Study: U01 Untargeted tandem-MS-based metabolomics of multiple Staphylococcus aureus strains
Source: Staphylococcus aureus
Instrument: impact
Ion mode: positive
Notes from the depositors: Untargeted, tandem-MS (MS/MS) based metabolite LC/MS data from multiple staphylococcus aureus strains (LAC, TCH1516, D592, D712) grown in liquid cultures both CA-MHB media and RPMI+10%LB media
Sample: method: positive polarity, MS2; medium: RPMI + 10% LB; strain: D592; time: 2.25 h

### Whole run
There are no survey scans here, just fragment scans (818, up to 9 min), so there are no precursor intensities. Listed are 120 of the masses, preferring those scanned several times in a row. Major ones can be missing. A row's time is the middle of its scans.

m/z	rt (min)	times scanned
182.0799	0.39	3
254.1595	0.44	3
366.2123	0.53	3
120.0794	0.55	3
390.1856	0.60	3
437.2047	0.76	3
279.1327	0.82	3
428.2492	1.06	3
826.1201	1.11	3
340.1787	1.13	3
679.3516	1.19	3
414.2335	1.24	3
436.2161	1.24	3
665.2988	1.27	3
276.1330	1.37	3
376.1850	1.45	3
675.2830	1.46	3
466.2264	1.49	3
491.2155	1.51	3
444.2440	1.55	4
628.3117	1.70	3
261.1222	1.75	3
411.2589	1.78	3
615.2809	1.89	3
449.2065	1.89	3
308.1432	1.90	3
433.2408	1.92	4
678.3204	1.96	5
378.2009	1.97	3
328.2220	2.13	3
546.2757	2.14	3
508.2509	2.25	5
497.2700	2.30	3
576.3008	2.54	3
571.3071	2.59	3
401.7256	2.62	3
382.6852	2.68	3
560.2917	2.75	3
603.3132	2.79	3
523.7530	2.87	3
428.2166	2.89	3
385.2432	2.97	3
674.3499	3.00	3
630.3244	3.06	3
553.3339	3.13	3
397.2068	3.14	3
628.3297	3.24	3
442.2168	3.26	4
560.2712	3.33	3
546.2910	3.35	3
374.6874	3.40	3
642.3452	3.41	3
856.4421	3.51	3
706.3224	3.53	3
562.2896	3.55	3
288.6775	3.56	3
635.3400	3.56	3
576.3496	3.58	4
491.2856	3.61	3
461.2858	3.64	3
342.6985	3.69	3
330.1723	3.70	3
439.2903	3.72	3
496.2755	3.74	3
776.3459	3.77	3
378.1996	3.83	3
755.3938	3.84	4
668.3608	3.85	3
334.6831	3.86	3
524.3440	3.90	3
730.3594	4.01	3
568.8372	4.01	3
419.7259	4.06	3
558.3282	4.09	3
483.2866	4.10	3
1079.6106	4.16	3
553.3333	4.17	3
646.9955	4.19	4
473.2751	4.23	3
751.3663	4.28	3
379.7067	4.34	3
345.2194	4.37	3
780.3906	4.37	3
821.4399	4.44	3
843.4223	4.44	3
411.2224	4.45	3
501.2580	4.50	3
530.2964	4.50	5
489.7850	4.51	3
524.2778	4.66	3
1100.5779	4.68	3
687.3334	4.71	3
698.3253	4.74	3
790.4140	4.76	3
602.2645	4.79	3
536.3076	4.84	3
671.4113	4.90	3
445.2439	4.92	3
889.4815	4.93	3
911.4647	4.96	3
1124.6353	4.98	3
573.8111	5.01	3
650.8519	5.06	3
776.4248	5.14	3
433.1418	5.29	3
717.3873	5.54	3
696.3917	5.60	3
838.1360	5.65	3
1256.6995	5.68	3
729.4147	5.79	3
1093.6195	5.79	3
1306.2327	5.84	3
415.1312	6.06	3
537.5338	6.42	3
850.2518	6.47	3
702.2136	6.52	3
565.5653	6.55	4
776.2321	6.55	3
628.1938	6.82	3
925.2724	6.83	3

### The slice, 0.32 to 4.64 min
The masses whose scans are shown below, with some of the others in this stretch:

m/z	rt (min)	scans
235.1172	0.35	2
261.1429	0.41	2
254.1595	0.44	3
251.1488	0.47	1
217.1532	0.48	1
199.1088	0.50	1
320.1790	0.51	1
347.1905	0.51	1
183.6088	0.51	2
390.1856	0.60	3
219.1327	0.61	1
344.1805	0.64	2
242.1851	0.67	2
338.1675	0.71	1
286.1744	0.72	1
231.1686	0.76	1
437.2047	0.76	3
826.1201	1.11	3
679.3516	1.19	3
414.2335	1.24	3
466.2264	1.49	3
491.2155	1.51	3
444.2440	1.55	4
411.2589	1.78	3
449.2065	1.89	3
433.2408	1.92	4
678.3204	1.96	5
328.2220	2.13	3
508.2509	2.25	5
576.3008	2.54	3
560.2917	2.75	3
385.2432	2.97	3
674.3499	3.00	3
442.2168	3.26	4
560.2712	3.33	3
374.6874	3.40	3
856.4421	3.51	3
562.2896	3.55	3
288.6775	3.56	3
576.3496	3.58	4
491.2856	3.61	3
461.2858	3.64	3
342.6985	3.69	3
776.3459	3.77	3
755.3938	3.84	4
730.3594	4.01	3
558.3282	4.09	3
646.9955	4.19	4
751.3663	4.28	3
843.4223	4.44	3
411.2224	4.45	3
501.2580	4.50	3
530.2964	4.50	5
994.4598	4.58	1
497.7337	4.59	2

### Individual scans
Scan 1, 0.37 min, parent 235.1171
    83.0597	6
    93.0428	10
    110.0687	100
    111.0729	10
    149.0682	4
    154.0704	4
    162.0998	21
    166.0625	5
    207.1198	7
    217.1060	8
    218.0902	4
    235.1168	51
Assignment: Composition C11H15N4O2+; not identified further. This scan alone may not settle the call. Some main peaks are unassigned, so the spectrum may be mixed.

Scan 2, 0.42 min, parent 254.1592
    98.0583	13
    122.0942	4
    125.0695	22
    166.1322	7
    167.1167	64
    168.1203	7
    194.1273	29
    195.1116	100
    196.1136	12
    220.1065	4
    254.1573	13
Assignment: [M+H]+ of C11H19N5O2; a weak lead is Verpacamide A, NC(N)=NCCCC1NC(=O)C2CCCN2C1=O or something close to it. Class: Carboxylic acids and derivatives.
Peak formulas, by exact mass:
- 254.1573 C11H20N5O2+ (precursor)
- 195.1116 C10H15N2O2+
- 194.1273 C10H16N3O+
- 167.1167 C9H15N2O+
- 166.1322 C9H16N3+
- 125.0695 C6H9N2O+

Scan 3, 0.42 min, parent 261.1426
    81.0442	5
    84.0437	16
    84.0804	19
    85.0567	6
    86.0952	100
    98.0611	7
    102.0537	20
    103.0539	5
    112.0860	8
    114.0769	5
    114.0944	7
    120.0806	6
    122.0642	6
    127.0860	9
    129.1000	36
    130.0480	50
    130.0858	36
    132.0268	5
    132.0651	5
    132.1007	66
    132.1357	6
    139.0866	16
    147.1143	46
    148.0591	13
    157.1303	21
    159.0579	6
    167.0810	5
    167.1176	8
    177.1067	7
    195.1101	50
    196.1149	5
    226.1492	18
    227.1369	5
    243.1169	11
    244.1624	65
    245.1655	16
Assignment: Ion C11H21N2O5+, likely [M+H]+ of C11H20N2O5; structure open. This scan alone may not settle the call.
Chance of each structure for C11H20N2O5 [M+H]+:
- 2-[[(4S)-4-amino-4-carboxybutanoyl]amino]hexanoic acid, CCCCC(NC(=O)CCC(N)C(=O)O)C(=O)O (0.11)
- gamma-Glu-Ile, CCC(C)C(NC(=O)CCC(N)C(=O)O)C(=O)O (0.10)
- gamma-Glutamylleucine, CC(C)CC(NC(=O)CCC(N)C(=O)O)C(=O)O (0.05)
- Glu-Leu, CC(C)CC(NC(=O)C(N)CCC(=O)O)C(=O)O (0.04)
- other (0.70)
Peak formulas, by exact mass:
- 195.1101 C10H15N2O2+
- 167.1176 C9H15N2O+
- 167.0810 C8H11N2O2+
- 148.0591 C5H10NO4+
- 139.0866 C7H11N2O+
- 132.1007 C6H14NO2+
- 132.0651 C5H10NO3+
- 130.0858 C6H12NO2+
- 130.0480 C5H8NO3+
- 127.0860 C6H11N2O+
- 120.0806 C8H10N+
- 103.0539 C8H7+
- 102.0537 C4H8NO2+
- 86.0952 C5H12N+
- 84.0804 C5H10N+
- 84.0437 C4H6NO+
- 81.0442 C4H5N2+

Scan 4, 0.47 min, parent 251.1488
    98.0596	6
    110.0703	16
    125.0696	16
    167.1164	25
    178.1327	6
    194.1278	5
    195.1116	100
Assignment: Ion C12H19N4O2+, likely [M+H]+ of C12H18N4O2; structure open.
Chance of each structure for C12H18N4O2 [M+H]+:
- Cyclo(histidyl-leucyl), CC(C)CC1NC(=O)C(Cc2cnc[nH]2)NC1=O (0.37)
- other (0.63)
Peak formulas, by exact mass:
- 195.1116 C10H15N2O2+
- 194.1278 C10H16N3O+
- 178.1327 C10H16N3+
- 167.1164 C9H15N2O+
- 125.0696 C6H9N2O+
- 110.0703 C5H8N3+
- 98.0596 C5H8NO+

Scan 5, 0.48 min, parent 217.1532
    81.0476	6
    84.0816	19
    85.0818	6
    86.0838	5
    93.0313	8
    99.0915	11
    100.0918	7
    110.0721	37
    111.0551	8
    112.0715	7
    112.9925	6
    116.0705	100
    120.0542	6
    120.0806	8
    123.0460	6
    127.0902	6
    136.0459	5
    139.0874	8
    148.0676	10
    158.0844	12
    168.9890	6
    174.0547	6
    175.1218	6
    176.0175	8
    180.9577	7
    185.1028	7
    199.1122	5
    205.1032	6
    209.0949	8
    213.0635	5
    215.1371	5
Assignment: Small ions: 116.0705 C5H10NO2+, 99.0915 C5H11N2+. Candidate ion formulas, none certain: C10H21N2O3+ 0.16. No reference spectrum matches.

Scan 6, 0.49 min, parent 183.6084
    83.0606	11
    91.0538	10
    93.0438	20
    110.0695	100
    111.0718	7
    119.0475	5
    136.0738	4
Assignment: No formula scored well. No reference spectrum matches.

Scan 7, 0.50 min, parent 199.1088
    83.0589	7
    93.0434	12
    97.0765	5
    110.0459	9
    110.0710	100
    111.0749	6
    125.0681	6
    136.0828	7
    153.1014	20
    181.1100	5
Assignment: Ion C9H15N2O3+, likely [M+H]+ of C9H14N2O3; structure open.
Peak formulas, by exact mass:
- 153.1014 C8H13N2O+
- 97.0765 C5H9N2+
- 93.0434 C5H5N2+
- 83.0589 C4H7N2+

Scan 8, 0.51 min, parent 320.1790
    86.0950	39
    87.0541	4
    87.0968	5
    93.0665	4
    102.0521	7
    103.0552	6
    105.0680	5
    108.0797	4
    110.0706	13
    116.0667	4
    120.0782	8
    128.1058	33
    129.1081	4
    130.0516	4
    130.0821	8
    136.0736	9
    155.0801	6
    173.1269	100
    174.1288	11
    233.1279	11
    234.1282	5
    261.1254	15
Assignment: Ion C13H26N3O6+, likely [M+H]+ of C13H25N3O6; structure open. This scan alone may not settle the call.
Peak formulas, by exact mass:
- 173.1269 C8H17N2O2+
- 155.0801 C7H11N2O2+
- 136.0736 C8H10NO+
- 128.1058 C7H14NO+
- 110.0706 C5H8N3+
- 108.0797 C7H10N+
- 105.0680 C8H9+
- 93.0665 C2H9N2O2+
- 87.0541 C3H7N2O+
- 86.0950 C5H12N+

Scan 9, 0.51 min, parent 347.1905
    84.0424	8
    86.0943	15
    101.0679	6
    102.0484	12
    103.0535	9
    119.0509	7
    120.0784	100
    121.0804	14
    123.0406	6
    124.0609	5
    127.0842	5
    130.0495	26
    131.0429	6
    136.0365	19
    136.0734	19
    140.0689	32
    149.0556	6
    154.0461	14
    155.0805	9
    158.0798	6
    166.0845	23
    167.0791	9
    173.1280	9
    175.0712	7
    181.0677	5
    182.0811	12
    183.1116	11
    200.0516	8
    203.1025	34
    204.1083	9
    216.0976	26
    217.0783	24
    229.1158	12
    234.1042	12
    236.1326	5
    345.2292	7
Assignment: Ion C14H27N4O6+, likely [M+H]+ of C14H26N4O6; structure open. This scan alone may not settle the call.
Peak formulas, by exact mass:
- 229.1158 C10H17N2O4+
- 216.0976 C8H14N3O4+
- 203.1025 C8H15N2O4+
- 183.1116 C9H15N2O2+
- 182.0811 C9H12NO3+
- 175.0712 C6H11N2O4+
- 173.1280 C8H17N2O2+
- 166.0845 C9H12NO2+
- 158.0798 C7H12NO3+
- 155.0805 C7H11N2O2+
- 149.0556 C4H9N2O4+
- 140.0689 C7H10NO2+
- 130.0495 C5H8NO3+
- 124.0609 C3H10NO4+
- 123.0406 C2H7N2O4+
- 103.0535 C8H7+

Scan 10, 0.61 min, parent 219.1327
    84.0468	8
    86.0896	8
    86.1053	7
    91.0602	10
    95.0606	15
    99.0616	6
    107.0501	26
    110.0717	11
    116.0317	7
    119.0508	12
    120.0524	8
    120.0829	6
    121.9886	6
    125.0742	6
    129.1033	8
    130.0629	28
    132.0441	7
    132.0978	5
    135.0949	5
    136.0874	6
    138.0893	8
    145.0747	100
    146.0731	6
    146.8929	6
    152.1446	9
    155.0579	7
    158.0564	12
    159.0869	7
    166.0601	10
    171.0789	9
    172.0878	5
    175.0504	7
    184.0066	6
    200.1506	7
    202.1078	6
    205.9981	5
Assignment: Composition C9H19N2O4+; not identified further. This scan alone may not settle the call.

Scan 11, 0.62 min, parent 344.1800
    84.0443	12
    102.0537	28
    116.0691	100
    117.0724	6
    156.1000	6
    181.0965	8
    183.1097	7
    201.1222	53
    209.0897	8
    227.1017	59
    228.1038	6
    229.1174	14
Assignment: [M+H]+ of C15H25N3O6; a weak lead is Glu-Val-Pro, CC(C)C(NC(=O)C(N)CCC(=O)O)C(=O)N1CCCC1C(=O)O or something close to it. Class: Carboxylic acids and derivatives.
Peak formulas, by exact mass:
- 229.1174 C10H17N2O4+
- 227.1017 C10H15N2O4+
- 209.0897 C10H13N2O3+
- 201.1222 C9H17N2O3+
- 181.0965 C9H13N2O2+
- 156.1000 C8H14NO2+
- 116.0691 C5H10NO2+
- 102.0537 C4H8NO2+
- 84.0443 C4H6NO+

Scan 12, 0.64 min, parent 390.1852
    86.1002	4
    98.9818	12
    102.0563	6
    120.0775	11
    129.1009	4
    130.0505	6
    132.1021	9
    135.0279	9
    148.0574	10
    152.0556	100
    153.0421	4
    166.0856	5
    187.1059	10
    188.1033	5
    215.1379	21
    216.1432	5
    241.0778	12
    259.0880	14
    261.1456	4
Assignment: Tentative composition C16H28N3O8+.
Peak formulas, by exact mass:
- 215.1379 C10H19N2O3+
- 187.1059 C8H15N2O3+
- 166.0856 C9H12NO2+
- 152.0556 C4H10NO5+
- 135.0279 C4H7O5+
- 132.1021 C6H14NO2+
- 130.0505 C5H8NO3+
- 129.1009 C6H13N2O+

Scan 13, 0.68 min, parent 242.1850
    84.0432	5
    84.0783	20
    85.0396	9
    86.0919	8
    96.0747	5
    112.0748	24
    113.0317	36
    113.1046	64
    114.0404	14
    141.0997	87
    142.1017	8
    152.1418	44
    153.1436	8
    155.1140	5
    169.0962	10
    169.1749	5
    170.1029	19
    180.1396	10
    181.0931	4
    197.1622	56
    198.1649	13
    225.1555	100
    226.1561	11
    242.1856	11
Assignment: Composition C12H24N3O2+; not identified further. This scan alone may not settle the call.

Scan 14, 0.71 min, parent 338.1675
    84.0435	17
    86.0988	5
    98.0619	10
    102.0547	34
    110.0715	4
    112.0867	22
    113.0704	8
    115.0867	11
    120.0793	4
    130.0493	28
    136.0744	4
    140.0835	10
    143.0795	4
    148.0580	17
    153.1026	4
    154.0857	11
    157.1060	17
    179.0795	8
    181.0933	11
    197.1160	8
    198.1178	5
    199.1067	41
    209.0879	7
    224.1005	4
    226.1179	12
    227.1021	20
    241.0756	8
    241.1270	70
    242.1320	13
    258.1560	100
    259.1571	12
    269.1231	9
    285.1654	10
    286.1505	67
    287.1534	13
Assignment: Small ions: 130.0493 C5H8NO3+, 115.0867 C5H11N2O+, 113.0704 C5H9N2O+, 102.0547 C4H8NO2+. No formula scored well. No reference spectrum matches.

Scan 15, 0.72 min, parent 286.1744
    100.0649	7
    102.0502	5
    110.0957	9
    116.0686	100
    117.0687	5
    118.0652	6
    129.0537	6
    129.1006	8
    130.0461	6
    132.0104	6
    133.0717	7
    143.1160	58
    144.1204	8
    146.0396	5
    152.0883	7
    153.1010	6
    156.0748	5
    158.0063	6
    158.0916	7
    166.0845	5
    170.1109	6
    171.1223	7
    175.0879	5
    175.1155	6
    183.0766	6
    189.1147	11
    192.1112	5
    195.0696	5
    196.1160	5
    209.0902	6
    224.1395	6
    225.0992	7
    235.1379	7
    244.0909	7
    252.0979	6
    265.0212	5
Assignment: Tentative composition C13H24N3O4+. Some main peaks are unassigned, so the spectrum may be mixed.

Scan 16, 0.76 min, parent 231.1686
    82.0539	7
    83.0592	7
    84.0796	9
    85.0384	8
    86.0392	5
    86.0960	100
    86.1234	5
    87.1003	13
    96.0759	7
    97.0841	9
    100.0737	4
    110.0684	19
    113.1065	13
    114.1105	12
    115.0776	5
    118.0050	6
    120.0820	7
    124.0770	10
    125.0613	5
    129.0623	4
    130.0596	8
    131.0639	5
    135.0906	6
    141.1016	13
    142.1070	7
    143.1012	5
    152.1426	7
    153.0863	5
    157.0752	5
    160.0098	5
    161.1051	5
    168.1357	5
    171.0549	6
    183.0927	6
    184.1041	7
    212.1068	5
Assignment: Ion C11H23N2O3+, likely [M+H]+ of C11H22N2O3; structure open. This scan alone may not settle the call.
Peak formulas, by exact mass:
- 152.1426 C10H18N+
- 141.1016 C7H13N2O+
- 135.0906 C8H11N2+
- 113.1065 C6H13N2+
- 86.0960 C5H12N+
- 85.0384 C3H5N2O+
- 84.0796 C5H10N+
- 83.0592 C4H7N2+

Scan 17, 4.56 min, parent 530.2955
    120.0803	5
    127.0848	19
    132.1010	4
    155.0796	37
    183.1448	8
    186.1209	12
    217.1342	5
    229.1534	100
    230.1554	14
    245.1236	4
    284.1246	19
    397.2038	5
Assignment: [M+H]+ of C27H39N5O6; a weak lead is CCC(C)C(NC(=O)C1CCCN1C(=O)C(Cc1ccccc1)NC(=O)C1CCCN1C(=O)CN)C(=O)O or something close to it. Class: Polypeptides.
Chance of each structure for C27H39N5O6 [M+H]+:
- CCC(C)C(NC(=O)C1CCCN1C(=O)C(Cc1ccccc1)NC(=O)C1CCCN1C(=O)CN)C(=O)O (0.29)
- CC(C)CC(NC(=O)C1CCCN1C(=O)C(Cc1ccccc1)NC(=O)C1CCCN1C(=O)CN)C(=O)O (0.17)
- other (0.54)
Peak formulas, by exact mass:
- 245.1236 C9H17N4O4+
- 229.1534 C11H21N2O3+
- 217.1342 C13H17N2O+
- 132.1010 C6H14NO2+
- 120.0803 C8H10N+

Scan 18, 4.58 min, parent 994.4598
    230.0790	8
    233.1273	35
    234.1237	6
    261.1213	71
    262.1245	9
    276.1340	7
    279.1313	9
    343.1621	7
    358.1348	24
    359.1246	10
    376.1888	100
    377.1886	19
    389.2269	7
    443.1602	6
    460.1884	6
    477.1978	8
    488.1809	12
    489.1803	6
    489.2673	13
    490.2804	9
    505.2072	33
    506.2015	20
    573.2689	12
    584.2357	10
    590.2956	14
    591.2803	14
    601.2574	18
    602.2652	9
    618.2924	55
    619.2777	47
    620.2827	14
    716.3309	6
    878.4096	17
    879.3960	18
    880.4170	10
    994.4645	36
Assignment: Tentative composition C47H65N10O14+. The selected precursor is its M+1 isotope peak.

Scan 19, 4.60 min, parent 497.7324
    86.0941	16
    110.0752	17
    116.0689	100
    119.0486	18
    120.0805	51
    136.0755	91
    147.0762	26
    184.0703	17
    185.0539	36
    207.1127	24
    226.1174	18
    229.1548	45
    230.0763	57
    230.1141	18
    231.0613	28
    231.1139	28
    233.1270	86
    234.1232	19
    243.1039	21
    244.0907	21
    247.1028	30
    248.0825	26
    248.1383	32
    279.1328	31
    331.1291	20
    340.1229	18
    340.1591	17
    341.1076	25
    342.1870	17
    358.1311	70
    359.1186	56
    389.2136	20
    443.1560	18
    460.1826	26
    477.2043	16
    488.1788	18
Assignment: Small ions: 120.0805 C8H10N+, 116.0689 C5H10NO2+. Commonly read as 120.0805 (phenylalanine immonium), though other structures fit. No formula scored well. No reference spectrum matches.

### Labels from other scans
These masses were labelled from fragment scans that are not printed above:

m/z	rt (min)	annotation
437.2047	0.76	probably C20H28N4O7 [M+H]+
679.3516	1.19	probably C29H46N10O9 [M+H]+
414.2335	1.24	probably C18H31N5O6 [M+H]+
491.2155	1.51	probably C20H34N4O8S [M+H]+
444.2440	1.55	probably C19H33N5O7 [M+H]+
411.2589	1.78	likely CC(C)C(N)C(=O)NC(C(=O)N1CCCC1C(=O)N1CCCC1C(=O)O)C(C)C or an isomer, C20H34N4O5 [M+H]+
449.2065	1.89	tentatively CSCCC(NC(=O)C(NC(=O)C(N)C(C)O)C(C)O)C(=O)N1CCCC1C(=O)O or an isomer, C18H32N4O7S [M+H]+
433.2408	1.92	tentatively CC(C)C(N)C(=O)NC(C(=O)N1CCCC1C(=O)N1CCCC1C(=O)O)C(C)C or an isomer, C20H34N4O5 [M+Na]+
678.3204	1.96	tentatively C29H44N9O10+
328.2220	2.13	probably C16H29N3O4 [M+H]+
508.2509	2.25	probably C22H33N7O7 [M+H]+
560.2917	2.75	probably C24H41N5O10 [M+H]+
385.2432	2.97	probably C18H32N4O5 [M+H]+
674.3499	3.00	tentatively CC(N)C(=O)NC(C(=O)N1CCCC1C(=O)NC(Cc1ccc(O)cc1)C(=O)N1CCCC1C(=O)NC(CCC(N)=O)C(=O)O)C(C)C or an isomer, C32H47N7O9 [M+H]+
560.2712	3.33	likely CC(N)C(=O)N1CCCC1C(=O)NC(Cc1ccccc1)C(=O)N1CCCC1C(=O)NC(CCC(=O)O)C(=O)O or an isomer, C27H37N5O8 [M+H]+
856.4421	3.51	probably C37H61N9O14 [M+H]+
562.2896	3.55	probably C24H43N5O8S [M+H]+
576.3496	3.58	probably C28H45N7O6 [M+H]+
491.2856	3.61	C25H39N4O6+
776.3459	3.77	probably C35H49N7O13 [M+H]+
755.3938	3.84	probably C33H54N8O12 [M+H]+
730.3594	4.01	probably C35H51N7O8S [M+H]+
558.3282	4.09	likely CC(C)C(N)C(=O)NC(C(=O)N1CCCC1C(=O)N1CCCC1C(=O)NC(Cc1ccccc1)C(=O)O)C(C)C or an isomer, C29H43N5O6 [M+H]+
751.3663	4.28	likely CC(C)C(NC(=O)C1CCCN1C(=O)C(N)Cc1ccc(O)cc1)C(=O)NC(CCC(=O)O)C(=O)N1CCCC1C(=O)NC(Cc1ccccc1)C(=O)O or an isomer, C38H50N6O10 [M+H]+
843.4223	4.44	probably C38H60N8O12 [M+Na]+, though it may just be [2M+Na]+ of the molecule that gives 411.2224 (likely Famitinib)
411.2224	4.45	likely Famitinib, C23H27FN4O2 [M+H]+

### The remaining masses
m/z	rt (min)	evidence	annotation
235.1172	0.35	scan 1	probably C11H15N4O2+ (the spectrum may be mixed)
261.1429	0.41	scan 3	probably C11H20N2O5 [M+H]+
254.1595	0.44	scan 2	tentatively Verpacamide A or an isomer, C11H19N5O2 [M+H]+
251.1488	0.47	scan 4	probably C12H18N4O2 [M+H]+
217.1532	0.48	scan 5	unknown
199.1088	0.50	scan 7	probably C9H14N2O3 [M+H]+
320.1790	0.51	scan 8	probably C13H25N3O6 [M+H]+
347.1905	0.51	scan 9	probably C14H26N4O6 [M+H]+
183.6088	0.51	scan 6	unknown
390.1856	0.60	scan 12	tentatively C16H28N3O8+
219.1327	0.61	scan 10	probably C9H19N2O4+
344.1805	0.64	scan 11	tentatively Glu-Val-Pro or an isomer, C15H25N3O6 [M+H]+
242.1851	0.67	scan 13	probably C12H24N3O2+
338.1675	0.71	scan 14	unknown
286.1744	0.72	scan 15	tentatively C13H24N3O4+ (the spectrum may be mixed)
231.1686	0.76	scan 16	probably C11H22N2O3 [M+H]+
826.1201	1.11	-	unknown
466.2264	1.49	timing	probably [M+Na]+ of the molecule that gives 444.2440 (C19H33N5O7)
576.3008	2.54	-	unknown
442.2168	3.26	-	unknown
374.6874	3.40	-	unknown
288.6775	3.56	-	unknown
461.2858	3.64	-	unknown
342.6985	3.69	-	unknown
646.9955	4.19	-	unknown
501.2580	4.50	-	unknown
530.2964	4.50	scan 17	tentatively CCC(C)C(NC(=O)C1CCCN1C(=O)C(Cc1ccccc1)NC(=O)C1CCCN1C(=O)CN)C(=O)O or an isomer, C27H39N5O6 [M+H]+
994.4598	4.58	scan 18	perhaps an isotope peak of C47H65N10O14+
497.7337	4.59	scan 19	unknown

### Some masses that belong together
- At 1.55 min, 2 masses probably come from one molecule, C19H33N5O7: 444.2440 [M+H]+ and 466.2264 [M+Na]+.